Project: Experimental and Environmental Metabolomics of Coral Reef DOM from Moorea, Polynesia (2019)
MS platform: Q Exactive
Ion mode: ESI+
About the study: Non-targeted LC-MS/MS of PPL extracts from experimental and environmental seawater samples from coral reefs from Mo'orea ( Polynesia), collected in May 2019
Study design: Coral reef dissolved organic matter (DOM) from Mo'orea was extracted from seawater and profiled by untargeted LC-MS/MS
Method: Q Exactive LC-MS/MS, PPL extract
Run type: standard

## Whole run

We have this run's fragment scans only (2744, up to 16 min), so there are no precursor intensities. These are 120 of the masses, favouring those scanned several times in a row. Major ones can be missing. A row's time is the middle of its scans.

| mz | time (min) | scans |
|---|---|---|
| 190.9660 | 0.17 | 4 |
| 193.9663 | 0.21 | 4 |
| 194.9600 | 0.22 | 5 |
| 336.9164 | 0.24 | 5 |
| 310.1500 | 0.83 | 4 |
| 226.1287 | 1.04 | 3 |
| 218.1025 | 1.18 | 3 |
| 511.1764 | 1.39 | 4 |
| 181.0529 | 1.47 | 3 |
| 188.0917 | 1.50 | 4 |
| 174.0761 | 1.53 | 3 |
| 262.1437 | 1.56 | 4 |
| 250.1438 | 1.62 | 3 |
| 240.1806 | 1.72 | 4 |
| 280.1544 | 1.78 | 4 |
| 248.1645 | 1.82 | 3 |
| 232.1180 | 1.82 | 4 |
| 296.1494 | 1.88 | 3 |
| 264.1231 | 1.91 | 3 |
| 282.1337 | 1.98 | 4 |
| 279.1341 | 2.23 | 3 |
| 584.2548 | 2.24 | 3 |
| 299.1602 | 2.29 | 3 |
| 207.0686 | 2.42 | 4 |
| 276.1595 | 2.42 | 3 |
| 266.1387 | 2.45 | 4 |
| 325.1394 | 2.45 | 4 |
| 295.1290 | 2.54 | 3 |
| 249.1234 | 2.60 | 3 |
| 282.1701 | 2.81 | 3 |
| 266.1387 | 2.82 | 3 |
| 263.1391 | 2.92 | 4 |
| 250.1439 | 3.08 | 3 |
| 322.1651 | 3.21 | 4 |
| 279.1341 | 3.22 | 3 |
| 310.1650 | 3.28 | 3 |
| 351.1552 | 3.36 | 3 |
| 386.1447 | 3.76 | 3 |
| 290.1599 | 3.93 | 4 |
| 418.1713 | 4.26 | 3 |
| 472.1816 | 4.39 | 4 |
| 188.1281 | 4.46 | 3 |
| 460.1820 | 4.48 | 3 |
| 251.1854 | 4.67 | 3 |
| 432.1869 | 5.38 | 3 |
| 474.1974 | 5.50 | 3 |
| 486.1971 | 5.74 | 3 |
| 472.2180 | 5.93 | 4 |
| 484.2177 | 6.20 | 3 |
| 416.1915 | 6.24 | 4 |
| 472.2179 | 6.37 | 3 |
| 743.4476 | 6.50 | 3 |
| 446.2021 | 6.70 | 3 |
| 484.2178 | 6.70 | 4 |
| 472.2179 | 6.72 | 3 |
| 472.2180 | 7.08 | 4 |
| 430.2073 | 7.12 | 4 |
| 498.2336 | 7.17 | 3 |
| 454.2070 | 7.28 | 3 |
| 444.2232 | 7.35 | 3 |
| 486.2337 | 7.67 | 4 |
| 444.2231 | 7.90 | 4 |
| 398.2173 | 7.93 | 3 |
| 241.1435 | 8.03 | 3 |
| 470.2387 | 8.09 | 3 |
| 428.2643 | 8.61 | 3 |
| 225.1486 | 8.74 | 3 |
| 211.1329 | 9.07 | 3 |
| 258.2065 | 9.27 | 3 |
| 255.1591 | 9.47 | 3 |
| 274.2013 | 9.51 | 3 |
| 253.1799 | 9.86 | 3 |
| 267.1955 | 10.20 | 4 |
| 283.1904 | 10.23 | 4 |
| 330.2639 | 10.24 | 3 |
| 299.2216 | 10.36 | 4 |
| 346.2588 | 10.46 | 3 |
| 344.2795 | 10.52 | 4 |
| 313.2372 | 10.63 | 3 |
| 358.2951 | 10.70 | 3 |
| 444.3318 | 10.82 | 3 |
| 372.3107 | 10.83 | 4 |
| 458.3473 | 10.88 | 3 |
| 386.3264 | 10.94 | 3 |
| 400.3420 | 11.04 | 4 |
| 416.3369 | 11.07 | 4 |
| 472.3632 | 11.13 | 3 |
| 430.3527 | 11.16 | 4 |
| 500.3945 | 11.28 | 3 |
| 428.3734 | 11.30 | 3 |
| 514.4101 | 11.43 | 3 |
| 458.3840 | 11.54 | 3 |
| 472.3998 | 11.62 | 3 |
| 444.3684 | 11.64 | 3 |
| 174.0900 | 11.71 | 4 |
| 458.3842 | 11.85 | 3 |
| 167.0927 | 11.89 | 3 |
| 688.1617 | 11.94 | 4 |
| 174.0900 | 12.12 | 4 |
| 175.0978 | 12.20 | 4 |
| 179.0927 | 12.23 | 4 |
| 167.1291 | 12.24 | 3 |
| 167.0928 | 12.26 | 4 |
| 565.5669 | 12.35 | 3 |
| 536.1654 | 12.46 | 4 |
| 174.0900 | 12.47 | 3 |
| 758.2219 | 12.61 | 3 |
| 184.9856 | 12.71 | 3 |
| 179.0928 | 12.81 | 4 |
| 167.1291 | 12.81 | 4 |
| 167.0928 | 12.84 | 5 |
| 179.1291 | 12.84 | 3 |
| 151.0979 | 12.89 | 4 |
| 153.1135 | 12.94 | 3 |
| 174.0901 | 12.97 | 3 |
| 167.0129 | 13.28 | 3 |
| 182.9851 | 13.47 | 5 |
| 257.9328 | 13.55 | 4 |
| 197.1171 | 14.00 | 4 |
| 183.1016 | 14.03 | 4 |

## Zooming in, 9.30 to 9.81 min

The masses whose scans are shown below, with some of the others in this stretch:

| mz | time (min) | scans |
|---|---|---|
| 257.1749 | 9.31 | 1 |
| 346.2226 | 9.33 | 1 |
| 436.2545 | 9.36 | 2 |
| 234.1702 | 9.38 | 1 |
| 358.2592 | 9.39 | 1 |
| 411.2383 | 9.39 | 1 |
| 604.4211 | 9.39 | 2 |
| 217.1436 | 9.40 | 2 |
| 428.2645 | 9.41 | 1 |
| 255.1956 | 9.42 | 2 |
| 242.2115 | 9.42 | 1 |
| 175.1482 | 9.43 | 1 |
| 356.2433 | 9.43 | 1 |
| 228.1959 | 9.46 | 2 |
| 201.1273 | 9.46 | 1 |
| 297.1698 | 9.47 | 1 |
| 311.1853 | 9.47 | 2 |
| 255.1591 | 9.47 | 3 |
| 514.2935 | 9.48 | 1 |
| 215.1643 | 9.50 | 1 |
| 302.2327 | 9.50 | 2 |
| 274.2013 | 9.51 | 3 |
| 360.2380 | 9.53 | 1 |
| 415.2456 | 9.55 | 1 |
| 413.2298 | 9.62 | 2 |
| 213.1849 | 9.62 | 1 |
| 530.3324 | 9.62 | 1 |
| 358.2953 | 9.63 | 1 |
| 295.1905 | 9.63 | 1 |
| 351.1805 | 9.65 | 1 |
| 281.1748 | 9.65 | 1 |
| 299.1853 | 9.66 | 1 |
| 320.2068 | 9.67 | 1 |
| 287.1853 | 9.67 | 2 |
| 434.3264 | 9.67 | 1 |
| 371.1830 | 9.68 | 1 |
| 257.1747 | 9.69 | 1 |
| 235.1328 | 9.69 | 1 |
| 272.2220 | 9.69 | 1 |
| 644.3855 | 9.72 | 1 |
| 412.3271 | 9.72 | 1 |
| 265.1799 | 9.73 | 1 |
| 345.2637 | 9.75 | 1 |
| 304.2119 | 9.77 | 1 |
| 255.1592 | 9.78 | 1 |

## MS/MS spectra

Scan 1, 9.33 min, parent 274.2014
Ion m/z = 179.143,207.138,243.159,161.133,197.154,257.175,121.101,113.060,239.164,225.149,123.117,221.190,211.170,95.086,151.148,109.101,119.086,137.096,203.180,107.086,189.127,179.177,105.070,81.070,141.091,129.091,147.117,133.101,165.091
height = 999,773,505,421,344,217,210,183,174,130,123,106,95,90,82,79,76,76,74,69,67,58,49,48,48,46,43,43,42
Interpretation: The ion is C14H28NO4+. (p = 1.00).
Peaks: 81.070 C6H9+ loss of C8H19NO4 | 95.086 C7H11+ loss of C7H17NO4 | 105.070 C8H9+ | 107.086 C8H11+ | 109.101 C8H13+ loss of C6H15NO4 | 113.060 C6H9O2+ loss of C8H19NO2 | 119.086 C9H11+ | 121.101 C9H13+ | 123.117 C9H15+ loss of C5H13NO4 | 129.091 C7H13O2+ loss of C7H15NO2 | 133.101 C10H13+ | 137.096 C9H13O+ | 141.091 C8H13O2+ loss of C6H15NO2 | 147.117 C11H15+ | 151.148 C11H19+ loss of C3H9NO4 | 161.133 C12H17+ | 179.143 C12H19O+ | 189.127 C13H17O+ | 197.154 C12H21O2+ loss of C2H7NO2 | 207.138 C13H19O2+ | 211.170 C13H23O2+ loss of CH5NO2 | 225.149 C13H21O3+ | 239.164 C14H23O3+ loss of H2O + NH3 | 243.159 C13H23O4+ loss of CH5N | 257.175 C14H25O4+ loss of NH3

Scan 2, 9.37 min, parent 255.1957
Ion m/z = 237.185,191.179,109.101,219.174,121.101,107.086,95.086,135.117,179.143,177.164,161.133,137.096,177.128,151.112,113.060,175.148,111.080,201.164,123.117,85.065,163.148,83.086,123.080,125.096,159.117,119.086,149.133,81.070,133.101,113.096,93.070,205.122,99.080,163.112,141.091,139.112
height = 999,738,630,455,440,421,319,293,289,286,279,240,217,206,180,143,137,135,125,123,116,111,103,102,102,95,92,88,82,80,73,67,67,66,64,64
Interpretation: The ion is C15H27O3+. (p = 1.00).
Peaks: 81.070 C6H9+ loss of C9H18O3 | 83.086 C6H11+ loss of C9H16O3 | 85.065 C5H9O+ loss of C10H18O2 | 93.070 C7H9+ loss of C8H18O3 | 95.086 C7H11+ loss of C8H16O3 | 99.080 C6H11O+ loss of C9H16O2 | 107.086 C8H11+ loss of C7H16O3 | 109.101 C8H13+ loss of C7H14O3 | 111.080 C7H11O+ loss of C8H16O2 | 113.060 C6H9O2+ loss of C9H18O | 113.096 C7H13O+ loss of C8H14O2 | 119.086 C9H11+ | 121.101 C9H13+ loss of C6H14O3 | 123.080 C8H11O+ loss of C7H16O2 | 123.117 C9H15+ loss of C6H12O3 | 125.096 C8H13O+ loss of C7H14O2 | 133.101 C10H13+ | 135.117 C10H15+ loss of C5H12O3 | 137.096 C9H13O+ loss of C6H14O2 | 139.112 C9H15O+ loss of C6H12O2 | 141.091 C8H13O2+ loss of C7H14O | 149.133 C11H17+ loss of C4H10O3 | 151.112 C10H15O+ loss of C5H12O2 | 159.117 C12H15+ | 161.133 C12H17+ | 163.148 C12H19+ loss of C3H8O3 | 175.148 C13H19+ | 177.128 C12H17O+ | 177.164 C13H21+ loss of C2H6O3 | 179.143 C12H19O+ loss of C3H8O2 | 191.179 C14H23+ loss of CH2O2 + H2O | 201.164 C15H21+ loss of 3 H2O | 219.174 C15H23O+ loss of 2 H2O | 237.185 C15H25O2+ loss of H2O

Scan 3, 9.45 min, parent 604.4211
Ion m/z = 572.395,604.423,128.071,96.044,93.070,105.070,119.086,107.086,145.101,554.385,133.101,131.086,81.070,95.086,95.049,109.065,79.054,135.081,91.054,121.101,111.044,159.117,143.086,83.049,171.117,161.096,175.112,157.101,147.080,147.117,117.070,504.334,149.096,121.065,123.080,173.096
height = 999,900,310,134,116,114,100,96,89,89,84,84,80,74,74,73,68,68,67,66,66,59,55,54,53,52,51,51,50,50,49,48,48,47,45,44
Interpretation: The ion is C35H58NO7+. (p = 0.99).
Peaks: 79.054 C6H7+ | 81.070 C6H9+ | 83.049 C5H7O+ | 91.054 C7H7+ | 93.070 C7H9+ | 95.049 C6H7O+ | 95.086 C7H11+ | 96.044 C5H6NO+ | 105.070 C8H9+ | 107.086 C8H11+ | 109.065 C7H9O+ | 111.044 C6H7O2+ | 117.070 C9H9+ | 119.086 C9H11+ | 121.065 C8H9O+ | 121.101 C9H13+ | 123.080 C8H11O+ | 128.071 C6H10NO2+ | 131.086 C10H11+ | 133.101 C10H13+ | 135.081 C9H11O+ | 143.086 C11H11+ | 145.101 C11H13+ | 147.080 C10H11O+ | 147.117 C11H15+ | 149.096 C10H13O+ | 157.101 C12H13+ | 159.117 C12H15+ | 161.096 C11H13O+ | 171.117 C13H15+ | 173.096 C12H13O+ | 175.112 C12H15O+ | 504.334 C29H46NO6+ loss of C6H12O | 554.385 C34H52NO5+ | 572.395 C34H54NO6+ loss of CH4O | 604.423 precursor

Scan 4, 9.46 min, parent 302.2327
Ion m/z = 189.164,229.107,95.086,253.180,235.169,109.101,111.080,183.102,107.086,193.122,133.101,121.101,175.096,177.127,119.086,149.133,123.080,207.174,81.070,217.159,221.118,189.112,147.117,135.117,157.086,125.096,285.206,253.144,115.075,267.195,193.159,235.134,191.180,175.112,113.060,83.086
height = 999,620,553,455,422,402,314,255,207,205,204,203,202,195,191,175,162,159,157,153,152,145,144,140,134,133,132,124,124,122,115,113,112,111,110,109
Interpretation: C16H32NO4+; most likely C16H28O4 as [M+NH4]+. No structure assigned. (p = 0.99).
Peaks: 81.070 C6H9+ | 83.086 C6H11+ | 95.086 C7H11+ | 107.086 C8H11+ | 109.101 C8H13+ loss of C8H19NO4 | 111.080 C7H11O+ loss of C9H21NO3 | 113.060 C6H9O2+ loss of C10H23NO2 | 115.075 C6H11O2+ loss of C10H21NO2 | 119.086 C9H11+ | 121.101 C9H13+ | 123.080 C8H11O+ | 125.096 C8H13O+ loss of C8H19NO3 | 133.101 C10H13+ | 135.117 C10H15+ | 147.117 C11H15+ | 149.133 C11H17+ | 157.086 C8H13O3+ loss of C8H19NO | 175.096 C8H15O4+ loss of C8H17N | 189.112 C9H17O4+ loss of C7H15N | 189.164 C14H21+ | 191.180 C14H23+ | 193.159 C13H21O+ | 207.174 C14H23O+ | 217.159 C15H21O+ | 235.169 C15H23O2+ | 253.180 C15H25O3+ | 267.195 C16H27O3+ loss of H2O + NH3 | 285.206 C16H29O4+ loss of NH3

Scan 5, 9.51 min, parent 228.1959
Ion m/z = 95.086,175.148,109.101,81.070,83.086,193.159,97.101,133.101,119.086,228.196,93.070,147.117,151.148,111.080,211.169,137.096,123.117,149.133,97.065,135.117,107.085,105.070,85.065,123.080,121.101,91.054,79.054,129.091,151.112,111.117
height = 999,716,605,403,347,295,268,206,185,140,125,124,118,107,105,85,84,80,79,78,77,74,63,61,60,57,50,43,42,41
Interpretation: The ion is C13H26NO2+. (p = 1.00). Class: Fatty Acyls.
Peaks: 79.054 C6H7+ | 81.070 C6H9+ loss of C7H17NO2 | 83.086 C6H11+ loss of C7H15NO2 | 85.065 C5H9O+ loss of C8H17NO | 91.054 C7H7+ | 93.070 C7H9+ | 95.086 C7H11+ loss of C6H15NO2 | 97.065 C6H9O+ loss of C7H17NO | 97.101 C7H13+ loss of C6H13NO2 | 105.070 C8H9+ | 107.085 C8H11+ | 109.101 C8H13+ loss of C5H13NO2 | 111.080 C7H11O+ loss of C6H15NO | 111.117 C8H15+ loss of C5H11NO2 | 119.086 C9H11+ | 121.101 C9H13+ | 123.080 C8H11O+ | 123.117 C9H15+ loss of C4H11NO2 | 129.091 C7H13O2+ loss of C6H13N | 133.101 C10H13+ | 135.117 C10H15+ | 147.117 C11H15+ | 149.133 C11H17+ | 151.112 C10H15O+ | 151.148 C11H19+ loss of C2H7NO2 | 175.148 C13H19+ loss of 2 H2O + NH3 | 193.159 C13H21O+ loss of H2O + NH3 | 211.169 C13H23O2+ loss of NH3 | 228.196 precursor

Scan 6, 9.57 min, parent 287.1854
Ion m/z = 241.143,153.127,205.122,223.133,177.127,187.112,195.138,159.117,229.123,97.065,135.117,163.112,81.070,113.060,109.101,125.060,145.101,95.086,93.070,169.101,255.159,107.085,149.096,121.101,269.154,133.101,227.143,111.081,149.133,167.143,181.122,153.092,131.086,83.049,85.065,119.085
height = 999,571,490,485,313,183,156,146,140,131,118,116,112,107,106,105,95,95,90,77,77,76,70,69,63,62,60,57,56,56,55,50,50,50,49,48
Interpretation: C15H27O5+; most likely C15H26O5 as [M+H]+. No structure assigned. (p = 0.99).
Peaks: 81.070 C6H9+ | 83.049 C5H7O+ | 85.065 C5H9O+ | 93.070 C7H9+ loss of C8H18O5 | 95.086 C7H11+ loss of C8H16O5 | 97.065 C6H9O+ loss of C9H18O4 | 107.085 C8H11+ loss of C7H16O5 | 109.101 C8H13+ loss of C7H14O5 | 111.081 C7H11O+ loss of C8H16O4 | 113.060 C6H9O2+ loss of C9H18O3 | 119.085 C9H11+ | 121.101 C9H13+ loss of C6H14O5 | 125.060 C7H9O2+ loss of C8H18O3 | 131.086 C10H11+ | 133.101 C10H13+ | 135.117 C10H15+ loss of C5H12O5 | 145.101 C11H13+ | 149.096 C10H13O+ | 149.133 C11H17+ loss of C4H10O5 | 153.092 C9H13O2+ loss of C6H14O3 | 153.127 C10H17O+ loss of C5H10O4 | 159.117 C12H15+ | 167.143 C11H19O+ loss of C4H8O4 | 169.101 C13H13+ | 177.127 C12H17O+ | 181.122 C11H17O2+ loss of C4H10O3 | 187.112 C13H15O+ | 195.138 C12H19O2+ loss of C3H8O3 | 205.122 C13H17O2+ | 223.133 C13H19O3+ | 241.143 C13H21O4+ loss of C2H6O | 255.159 C14H23O4+ loss of CH4O

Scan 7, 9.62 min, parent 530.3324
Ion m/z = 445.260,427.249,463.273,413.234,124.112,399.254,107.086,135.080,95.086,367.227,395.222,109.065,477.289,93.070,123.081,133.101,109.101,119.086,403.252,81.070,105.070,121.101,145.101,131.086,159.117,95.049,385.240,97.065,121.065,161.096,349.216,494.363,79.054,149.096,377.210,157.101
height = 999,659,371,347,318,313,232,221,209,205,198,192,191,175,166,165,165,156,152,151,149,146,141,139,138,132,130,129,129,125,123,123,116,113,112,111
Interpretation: The ion is C27H48NO9+. (p = 0.99).
Peaks: 79.054 C6H7+ | 81.070 C6H9+ | 93.070 C7H9+ | 95.049 C6H7O+ | 95.086 C7H11+ | 97.065 C6H9O+ | 105.070 C8H9+ | 107.086 C8H11+ | 109.065 C7H9O+ | 109.101 C8H13+ | 119.086 C9H11+ | 121.065 C8H9O+ | 121.101 C9H13+ | 123.081 C8H11O+ | 131.086 C10H11+ | 133.101 C10H13+ | 135.080 C9H11O+ | 145.101 C11H13+ | 149.096 C10H13O+ | 157.101 C12H13+ | 159.117 C12H15+ | 161.096 C11H13O+ | 367.227 C24H31O3+ | 399.254 C25H35O4+ | 413.234 C25H33O5+ | 427.249 C26H35O5+ | 445.260 C26H37O6+

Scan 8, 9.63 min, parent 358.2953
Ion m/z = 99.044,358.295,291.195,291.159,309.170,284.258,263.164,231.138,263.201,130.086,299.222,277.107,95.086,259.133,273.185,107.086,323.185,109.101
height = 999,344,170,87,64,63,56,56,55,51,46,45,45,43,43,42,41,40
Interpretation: The ion is C20H40NO4+. (p = 0.99).
Peaks: 95.086 C7H11+ | 99.044 C5H7O2+ | 107.086 C8H11+ | 109.101 C8H13+ | 130.086 C6H12NO2+ | 263.201 C17H27O2+ | 284.258 C17H34NO2+ loss of C3H6O2 | 299.222 C17H31O4+ loss of C3H9N | 358.295 precursor

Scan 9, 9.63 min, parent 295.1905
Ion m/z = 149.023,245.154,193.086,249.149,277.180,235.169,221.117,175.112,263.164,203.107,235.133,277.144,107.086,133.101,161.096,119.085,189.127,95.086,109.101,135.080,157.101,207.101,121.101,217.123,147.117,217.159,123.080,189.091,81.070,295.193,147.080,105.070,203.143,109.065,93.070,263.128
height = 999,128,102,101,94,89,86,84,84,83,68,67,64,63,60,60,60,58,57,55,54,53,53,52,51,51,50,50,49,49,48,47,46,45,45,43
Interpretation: C17H27O4+; most likely C17H26O4 as [M+H]+. No structure assigned. (p = 0.94).
Peaks: 81.070 C6H9+ | 93.070 C7H9+ | 95.086 C7H11+ | 105.070 C8H9+ loss of C9H18O4 | 107.086 C8H11+ loss of C9H16O4 | 109.065 C7H9O+ loss of C10H18O3 | 109.101 C8H13+ loss of C9H14O4 | 119.085 C9H11+ loss of C8H16O4 | 121.101 C9H13+ loss of C8H14O4 | 123.080 C8H11O+ loss of C9H16O3 | 133.101 C10H13+ loss of C7H14O4 | 135.080 C9H11O+ loss of C8H16O3 | 147.080 C10H11O+ loss of C7H16O3 | 147.117 C11H15+ loss of C6H12O4 | 149.023 C8H5O3+ | 157.101 C12H13+ | 161.096 C11H13O+ loss of C6H14O3 | 175.112 C12H15O+ loss of C5H12O3 | 189.127 C13H17O+ loss of C4H10O3 | 193.086 C11H13O3+ loss of C6H14O | 203.143 C14H19O+ loss of C3H8O3 | 207.101 C12H15O3+ loss of C5H12O | 217.123 C14H17O2+ | 217.159 C15H21O+ loss of C2H6O3 | 221.117 C13H17O3+ loss of C4H10O | 235.133 C14H19O3+ loss of C3H8O | 235.169 C15H23O2+ loss of C2H4O2 | 245.154 C16H21O2+ | 249.149 C15H21O3+ loss of C2H6O | 263.164 C16H23O3+ loss of CH4O | 277.180 C17H25O3+ loss of H2O | 295.193 precursor

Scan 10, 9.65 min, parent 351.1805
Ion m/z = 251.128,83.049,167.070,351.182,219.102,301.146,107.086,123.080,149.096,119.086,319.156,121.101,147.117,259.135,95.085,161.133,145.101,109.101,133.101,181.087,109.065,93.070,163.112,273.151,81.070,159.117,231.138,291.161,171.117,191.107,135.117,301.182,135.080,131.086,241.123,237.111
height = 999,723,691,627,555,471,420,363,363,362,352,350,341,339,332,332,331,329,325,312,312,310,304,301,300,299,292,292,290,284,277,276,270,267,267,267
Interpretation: The ion is C19H27O6+. (p = 0.97).
Peaks: 81.070 C6H9+ | 83.049 C5H7O+ | 93.070 C7H9+ | 95.085 C7H11+ | 107.086 C8H11+ | 109.065 C7H9O+ | 109.101 C8H13+ | 119.086 C9H11+ | 121.101 C9H13+ | 123.080 C8H11O+ | 131.086 C10H11+ | 133.101 C10H13+ | 135.080 C9H11O+ | 135.117 C10H15+ | 145.101 C11H13+ | 147.117 C11H15+ | 149.096 C10H13O+ | 159.117 C12H15+ loss of C7H12O6 | 161.133 C12H17+ loss of C7H10O6 | 163.112 C11H15O+ loss of C8H12O5 | 167.070 C9H11O3+ loss of C10H16O3 | 171.117 C13H15+ loss of C6H12O6 | 181.087 C10H13O3+ loss of C9H14O3 | 191.107 C12H15O2+ loss of C7H12O4 | 219.102 C13H15O3+ loss of C6H12O3 | 231.138 C15H19O2+ loss of C4H8O4 | 241.123 C16H17O2+ | 251.128 C14H19O4+ loss of C5H8O2 | 351.182 precursor

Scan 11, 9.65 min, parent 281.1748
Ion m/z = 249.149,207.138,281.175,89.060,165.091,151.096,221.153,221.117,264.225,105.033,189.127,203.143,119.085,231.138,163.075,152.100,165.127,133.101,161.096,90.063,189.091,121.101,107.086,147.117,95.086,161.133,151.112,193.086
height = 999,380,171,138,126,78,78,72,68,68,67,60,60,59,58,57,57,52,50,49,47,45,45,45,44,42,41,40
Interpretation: The ion is C16H25O4+. (p = 1.00).
Peaks: 95.086 C7H11+ loss of C9H14O4 | 105.033 C7H5O+ loss of C9H20O3 | 107.086 C8H11+ loss of C8H14O4 | 119.085 C9H11+ loss of C7H14O4 | 121.101 C9H13+ loss of C7H12O4 | 133.101 C10H13+ loss of C6H12O4 | 147.117 C11H15+ loss of C5H10O4 | 151.096 C6H15O4+ loss of C10H10 | 151.112 C10H15O+ loss of C6H10O3 | 161.096 C11H13O+ loss of C5H12O3 | 161.133 C12H17+ loss of C4H8O4 | 163.075 C10H11O2+ loss of C6H14O2 | 165.091 C10H13O2+ loss of C6H12O2 | 165.127 C11H17O+ loss of C5H8O3 | 189.127 C13H17O+ loss of C3H8O3 | 193.086 C11H13O3+ loss of C5H12O | 203.143 C14H19O+ loss of C2H6O3 | 207.138 C13H19O2+ loss of C3H6O2 | 221.117 C13H17O3+ loss of C3H8O | 221.153 C14H21O2+ loss of C2H4O2 | 231.138 C15H19O2+ | 249.149 C15H21O3+ loss of CH4O | 281.175 precursor

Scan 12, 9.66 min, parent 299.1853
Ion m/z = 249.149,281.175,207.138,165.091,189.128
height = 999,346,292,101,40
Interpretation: The ion is C16H27O5+. (p = 1.00).
Peaks: 165.091 C10H13O2+ loss of C6H14O3 | 189.128 C13H17O+ | 207.138 C13H19O2+ loss of C3H8O3 | 249.149 C15H21O3+ | 281.175 C16H25O4+ loss of H2O

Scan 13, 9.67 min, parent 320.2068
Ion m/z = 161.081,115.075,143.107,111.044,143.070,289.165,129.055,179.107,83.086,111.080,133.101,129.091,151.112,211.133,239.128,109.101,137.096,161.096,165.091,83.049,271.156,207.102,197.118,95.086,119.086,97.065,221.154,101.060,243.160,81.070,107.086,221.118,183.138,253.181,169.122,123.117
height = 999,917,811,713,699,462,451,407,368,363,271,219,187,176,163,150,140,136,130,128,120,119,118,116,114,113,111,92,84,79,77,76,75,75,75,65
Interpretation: C15H30NO6+; most likely C15H26O6 as [M+NH4]+. No structure assigned. (p = 0.98).
Peaks: 81.070 C6H9+ | 83.049 C5H7O+ | 83.086 C6H11+ | 95.086 C7H11+ | 97.065 C6H9O+ | 101.060 C5H9O2+ | 107.086 C8H11+ | 109.101 C8H13+ | 111.044 C6H7O2+ | 111.080 C7H11O+ | 115.075 C6H11O2+ | 119.086 C9H11+ | 123.117 C9H15+ loss of C6H15NO6 | 129.055 C6H9O3+ loss of C9H21NO3 | 129.091 C7H13O2+ loss of C8H17NO4 | 133.101 C10H13+ | 137.096 C9H13O+ | 143.070 C7H11O3+ loss of C8H19NO3 | 143.107 C8H15O2+ loss of C7H15NO4 | 151.112 C10H15O+ | 161.081 C7H13O4+ loss of C8H17NO2 | 161.096 C11H13O+ | 165.091 C10H13O2+ | 169.122 C10H17O2+ loss of C5H13NO4 | 183.138 C11H19O2+ loss of C4H11NO4 | 207.102 C12H15O3+ | 211.133 C12H19O3+ | 221.118 C13H17O3+ | 221.154 C14H21O2+ | 239.128 C13H19O4+ | 243.160 C13H23O4+ loss of C2H7NO2 | 289.165 C14H25O6+ loss of CH5N

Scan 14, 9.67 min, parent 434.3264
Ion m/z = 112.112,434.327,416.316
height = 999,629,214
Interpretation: The ion is C26H44NO4+. (p = 1.00). Class: Steroids and steroid derivatives.
Peaks: 112.112 C7H14N+ | 416.316 C26H42NO3+ loss of H2O | 434.327 precursor

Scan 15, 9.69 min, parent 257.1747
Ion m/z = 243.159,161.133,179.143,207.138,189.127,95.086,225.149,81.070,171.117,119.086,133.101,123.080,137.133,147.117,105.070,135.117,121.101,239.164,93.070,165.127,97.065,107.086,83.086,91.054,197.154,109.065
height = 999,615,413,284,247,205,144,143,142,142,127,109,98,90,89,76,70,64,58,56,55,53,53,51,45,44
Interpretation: The ion is C14H25O4+. (p = 1.00).
Peaks: 81.070 C6H9+ loss of C8H16O4 | 83.086 C6H11+ loss of C8H14O4 | 91.054 C7H7+ | 93.070 C7H9+ loss of C7H16O4 | 95.086 C7H11+ loss of C7H14O4 | 97.065 C6H9O+ loss of C8H16O3 | 105.070 C8H9+ | 107.086 C8H11+ loss of C6H14O4 | 109.065 C7H9O+ loss of C7H16O3 | 119.086 C9H11+ | 121.101 C9H13+ loss of C5H12O4 | 123.080 C8H11O+ loss of C6H14O3 | 133.101 C10H13+ | 135.117 C10H15+ loss of C4H10O4 | 137.133 C10H17+ loss of C4H8O4 | 147.117 C11H15+ | 161.133 C12H17+ | 165.127 C11H17O+ loss of C3H8O3 | 171.117 C13H15+ | 179.143 C12H19O+ loss of C2H6O3 | 189.127 C13H17O+ | 197.154 C12H21O2+ loss of C2H4O2 | 207.138 C13H19O2+ | 225.149 C13H21O3+ loss of CH4O | 239.164 C14H23O3+ loss of H2O | 243.159 C13H23O4+ loss of CH2

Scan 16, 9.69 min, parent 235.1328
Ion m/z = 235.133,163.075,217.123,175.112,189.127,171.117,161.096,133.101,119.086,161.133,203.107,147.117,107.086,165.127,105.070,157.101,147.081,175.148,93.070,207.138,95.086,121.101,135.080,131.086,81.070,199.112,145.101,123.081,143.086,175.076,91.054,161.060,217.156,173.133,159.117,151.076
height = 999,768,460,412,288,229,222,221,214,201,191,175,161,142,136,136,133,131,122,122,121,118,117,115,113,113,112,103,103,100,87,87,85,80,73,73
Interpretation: The ion is C14H19O3+. (p = 1.00).
Peaks: 81.070 C6H9+ loss of C8H10O3 | 91.054 C7H7+ loss of C7H12O3 | 93.070 C7H9+ loss of C7H10O3 | 95.086 C7H11+ loss of C7H8O3 | 105.070 C8H9+ loss of C6H10O3 | 107.086 C8H11+ loss of C6H8O3 | 119.086 C9H11+ loss of C5H8O3 | 121.101 C9H13+ loss of C5H6O3 | 123.081 C8H11O+ loss of C6H8O2 | 131.086 C10H11+ loss of C4H8O3 | 133.101 C10H13+ loss of C4H6O3 | 135.080 C9H11O+ loss of C5H8O2 | 143.086 C11H11+ loss of C3H8O3 | 145.101 C11H13+ loss of C3H6O3 | 147.081 C10H11O+ loss of C4H8O2 | 147.117 C11H15+ loss of C3H4O3 | 151.076 C9H11O2+ loss of C5H8O | 157.101 C12H13+ loss of C2H6O3 | 159.117 C12H15+ loss of C2H4O3 | 161.060 C10H9O2+ loss of C4H10O | 161.096 C11H13O+ loss of C3H6O2 | 161.133 C12H17+ loss of C2H2O3 | 163.075 C10H11O2+ loss of C4H8O | 165.127 C11H17O+ loss of C3H2O2 | 171.117 C13H15+ loss of CH2O2 + H2O | 173.133 C13H17+ loss of CH2O3 | 175.076 C11H11O2+ loss of C3H8O | 175.112 C12H15O+ loss of C2H4O2 | 189.127 C13H17O+ loss of CH2O2 | 199.112 C14H15O+ loss of 2 H2O | 203.107 C13H15O2+ loss of CH4O | 207.138 C13H19O2+ loss of CO | 217.123 C14H17O2+ loss of H2O | 235.133 precursor

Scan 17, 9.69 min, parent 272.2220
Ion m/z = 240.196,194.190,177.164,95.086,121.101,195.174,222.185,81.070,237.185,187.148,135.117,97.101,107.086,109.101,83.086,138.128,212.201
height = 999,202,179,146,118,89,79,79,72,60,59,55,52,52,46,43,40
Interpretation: The ion is C15H30NO3+. (p = 1.00).
Peaks: 81.070 C6H9+ loss of C9H21NO3 | 83.086 C6H11+ loss of C9H19NO3 | 95.086 C7H11+ loss of C8H19NO3 | 97.101 C7H13+ loss of C8H17NO3 | 107.086 C8H11+ | 109.101 C8H13+ loss of C7H17NO3 | 121.101 C9H13+ | 135.117 C10H15+ | 138.128 C9H16N+ loss of C6H14O3 | 177.164 C13H21+ | 187.148 C14H19+ | 194.190 C13H24N+ loss of C2H6O3 | 195.174 C13H23O+ loss of C2H7NO2 | 212.201 C13H26NO+ loss of C2H4O2 | 222.185 C14H24NO+ | 237.185 C15H25O2+ loss of H2O + NH3 | 240.196 C14H26NO2+ loss of CH4O

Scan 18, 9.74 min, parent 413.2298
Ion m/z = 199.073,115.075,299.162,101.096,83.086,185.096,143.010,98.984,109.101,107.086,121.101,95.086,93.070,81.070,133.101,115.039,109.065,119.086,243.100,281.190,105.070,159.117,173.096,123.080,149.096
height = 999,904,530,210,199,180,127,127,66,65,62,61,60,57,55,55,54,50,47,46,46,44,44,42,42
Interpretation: C18H38O8P+; most likely C18H37O8P as [M+H]+. No structure assigned. (p = 0.87). Class: Organic phosphoric acids and derivatives.
Peaks: 81.070 C6H9+ | 83.086 C6H11+ | 93.070 C7H9+ | 95.086 C7H11+ | 98.984 H4O4P+ | 101.096 C6H13O+ | 105.070 C8H9+ | 107.086 C8H11+ | 109.065 C7H9O+ | 109.101 C8H13+ | 115.039 C5H7O3+ | 115.075 C6H11O2+ | 119.086 C9H11+ | 121.101 C9H13+ | 123.080 C8H11O+ | 133.101 C10H13+ | 143.010 C2H8O5P+ | 149.096 C10H13O+ | 159.117 C12H15+ | 173.096 C12H13O+ | 185.096 C13H13O+ | 199.073 C6H16O5P+ | 243.100 C8H20O6P+ loss of C10H18O2 | 299.162 C12H28O6P+ loss of C6H10O2

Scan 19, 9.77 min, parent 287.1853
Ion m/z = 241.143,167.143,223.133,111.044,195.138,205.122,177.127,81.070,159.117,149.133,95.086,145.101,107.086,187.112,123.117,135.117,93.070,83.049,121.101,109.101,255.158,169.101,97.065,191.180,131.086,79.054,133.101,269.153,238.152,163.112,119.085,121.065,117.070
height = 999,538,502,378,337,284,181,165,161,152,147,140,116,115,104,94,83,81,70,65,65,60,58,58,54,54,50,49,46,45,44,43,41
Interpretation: C15H27O5+; most likely C15H26O5 as [M+H]+. No structure assigned. (p = 0.99).
Peaks: 79.054 C6H7+ | 81.070 C6H9+ | 83.049 C5H7O+ | 93.070 C7H9+ loss of C8H18O5 | 95.086 C7H11+ loss of C8H16O5 | 97.065 C6H9O+ loss of C9H18O4 | 107.086 C8H11+ loss of C7H16O5 | 109.101 C8H13+ loss of C7H14O5 | 111.044 C6H7O2+ loss of C9H20O3 | 117.070 C9H9+ | 119.085 C9H11+ | 121.065 C8H9O+ | 121.101 C9H13+ loss of C6H14O5 | 123.117 C9H15+ loss of C6H12O5 | 131.086 C10H11+ | 133.101 C10H13+ | 135.117 C10H15+ loss of C5H12O5 | 145.101 C11H13+ | 149.133 C11H17+ loss of C4H10O5 | 159.117 C12H15+ | 167.143 C11H19O+ loss of C4H8O4 | 169.101 C13H13+ | 177.127 C12H17O+ | 187.112 C13H15O+ | 191.180 C14H23+ loss of CH4O5 | 195.138 C12H19O2+ loss of C3H8O3 | 205.122 C13H17O2+ | 223.133 C13H19O3+ | 241.143 C13H21O4+ loss of C2H6O

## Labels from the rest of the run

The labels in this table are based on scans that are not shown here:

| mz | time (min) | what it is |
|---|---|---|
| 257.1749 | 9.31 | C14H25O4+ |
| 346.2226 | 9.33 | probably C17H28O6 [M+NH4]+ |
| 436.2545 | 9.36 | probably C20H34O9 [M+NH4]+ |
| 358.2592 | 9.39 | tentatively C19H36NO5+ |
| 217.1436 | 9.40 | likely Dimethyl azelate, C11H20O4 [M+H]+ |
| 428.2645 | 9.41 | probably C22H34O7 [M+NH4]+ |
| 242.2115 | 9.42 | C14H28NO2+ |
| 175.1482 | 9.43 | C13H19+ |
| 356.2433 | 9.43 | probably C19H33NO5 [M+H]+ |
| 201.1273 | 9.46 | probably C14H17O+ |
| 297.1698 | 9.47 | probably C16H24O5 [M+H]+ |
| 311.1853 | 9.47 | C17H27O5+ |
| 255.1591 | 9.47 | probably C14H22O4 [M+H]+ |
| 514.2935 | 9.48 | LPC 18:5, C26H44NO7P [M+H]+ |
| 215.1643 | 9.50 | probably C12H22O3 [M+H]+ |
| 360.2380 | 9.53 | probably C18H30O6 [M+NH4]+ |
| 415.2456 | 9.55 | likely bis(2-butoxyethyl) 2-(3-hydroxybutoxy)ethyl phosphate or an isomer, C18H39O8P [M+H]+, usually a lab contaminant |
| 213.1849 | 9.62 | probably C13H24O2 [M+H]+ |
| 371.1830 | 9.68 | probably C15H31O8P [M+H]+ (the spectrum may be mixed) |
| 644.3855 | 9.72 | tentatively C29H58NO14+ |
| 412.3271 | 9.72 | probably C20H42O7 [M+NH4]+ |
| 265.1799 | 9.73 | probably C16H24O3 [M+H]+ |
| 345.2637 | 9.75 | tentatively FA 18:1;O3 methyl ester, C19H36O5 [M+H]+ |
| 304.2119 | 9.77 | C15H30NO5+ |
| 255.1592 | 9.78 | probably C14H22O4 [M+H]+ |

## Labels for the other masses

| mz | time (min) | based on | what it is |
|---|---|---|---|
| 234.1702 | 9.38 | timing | probably [M+NH4]+ of the molecule that gives 217.1436 (likely Dimethyl azelate) |
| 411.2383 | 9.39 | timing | probably [M+H]+ of the molecule that gives 428.2645 (C22H34O7) |
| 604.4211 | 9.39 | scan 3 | C35H58NO7+ |
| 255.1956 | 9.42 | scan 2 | C15H27O3+ |
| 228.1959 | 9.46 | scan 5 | C13H26NO2+, in a PEG-type series, so probably a contaminant |
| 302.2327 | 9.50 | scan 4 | probably C16H28O4 [M+NH4]+ |
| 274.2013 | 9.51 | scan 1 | C14H28NO4+ |
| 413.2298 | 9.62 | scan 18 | probably C18H37O8P [M+H]+ |
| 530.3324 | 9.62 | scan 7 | C27H48NO9+ |
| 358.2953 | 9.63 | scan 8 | C20H40NO4+ |
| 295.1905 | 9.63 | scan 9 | probably C17H26O4 [M+H]+ |
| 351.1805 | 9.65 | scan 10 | C19H27O6+ |
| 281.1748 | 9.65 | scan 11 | C16H25O4+ |
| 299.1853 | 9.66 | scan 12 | C16H27O5+ |
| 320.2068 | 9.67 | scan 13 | probably C15H26O6 [M+NH4]+ |
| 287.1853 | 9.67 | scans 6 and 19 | probably C15H26O5 [M+H]+ |
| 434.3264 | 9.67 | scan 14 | C26H44NO4+ |
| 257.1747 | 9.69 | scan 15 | C14H25O4+ |
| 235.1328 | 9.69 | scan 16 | C14H19O3+ |
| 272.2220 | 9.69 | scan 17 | C15H30NO3+, in a PEG-type series, so probably a contaminant |

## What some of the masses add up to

- At 9.40 min, 2 masses probably come from one molecule, likely Dimethyl azelate (C11H20O4): 217.1436 [M+H]+ and 234.1702 [M+NH4]+.
- At 9.41 min, 2 masses probably come from one molecule, C22H34O7: 428.2645 [M+NH4]+ and 411.2383 [M+H]+.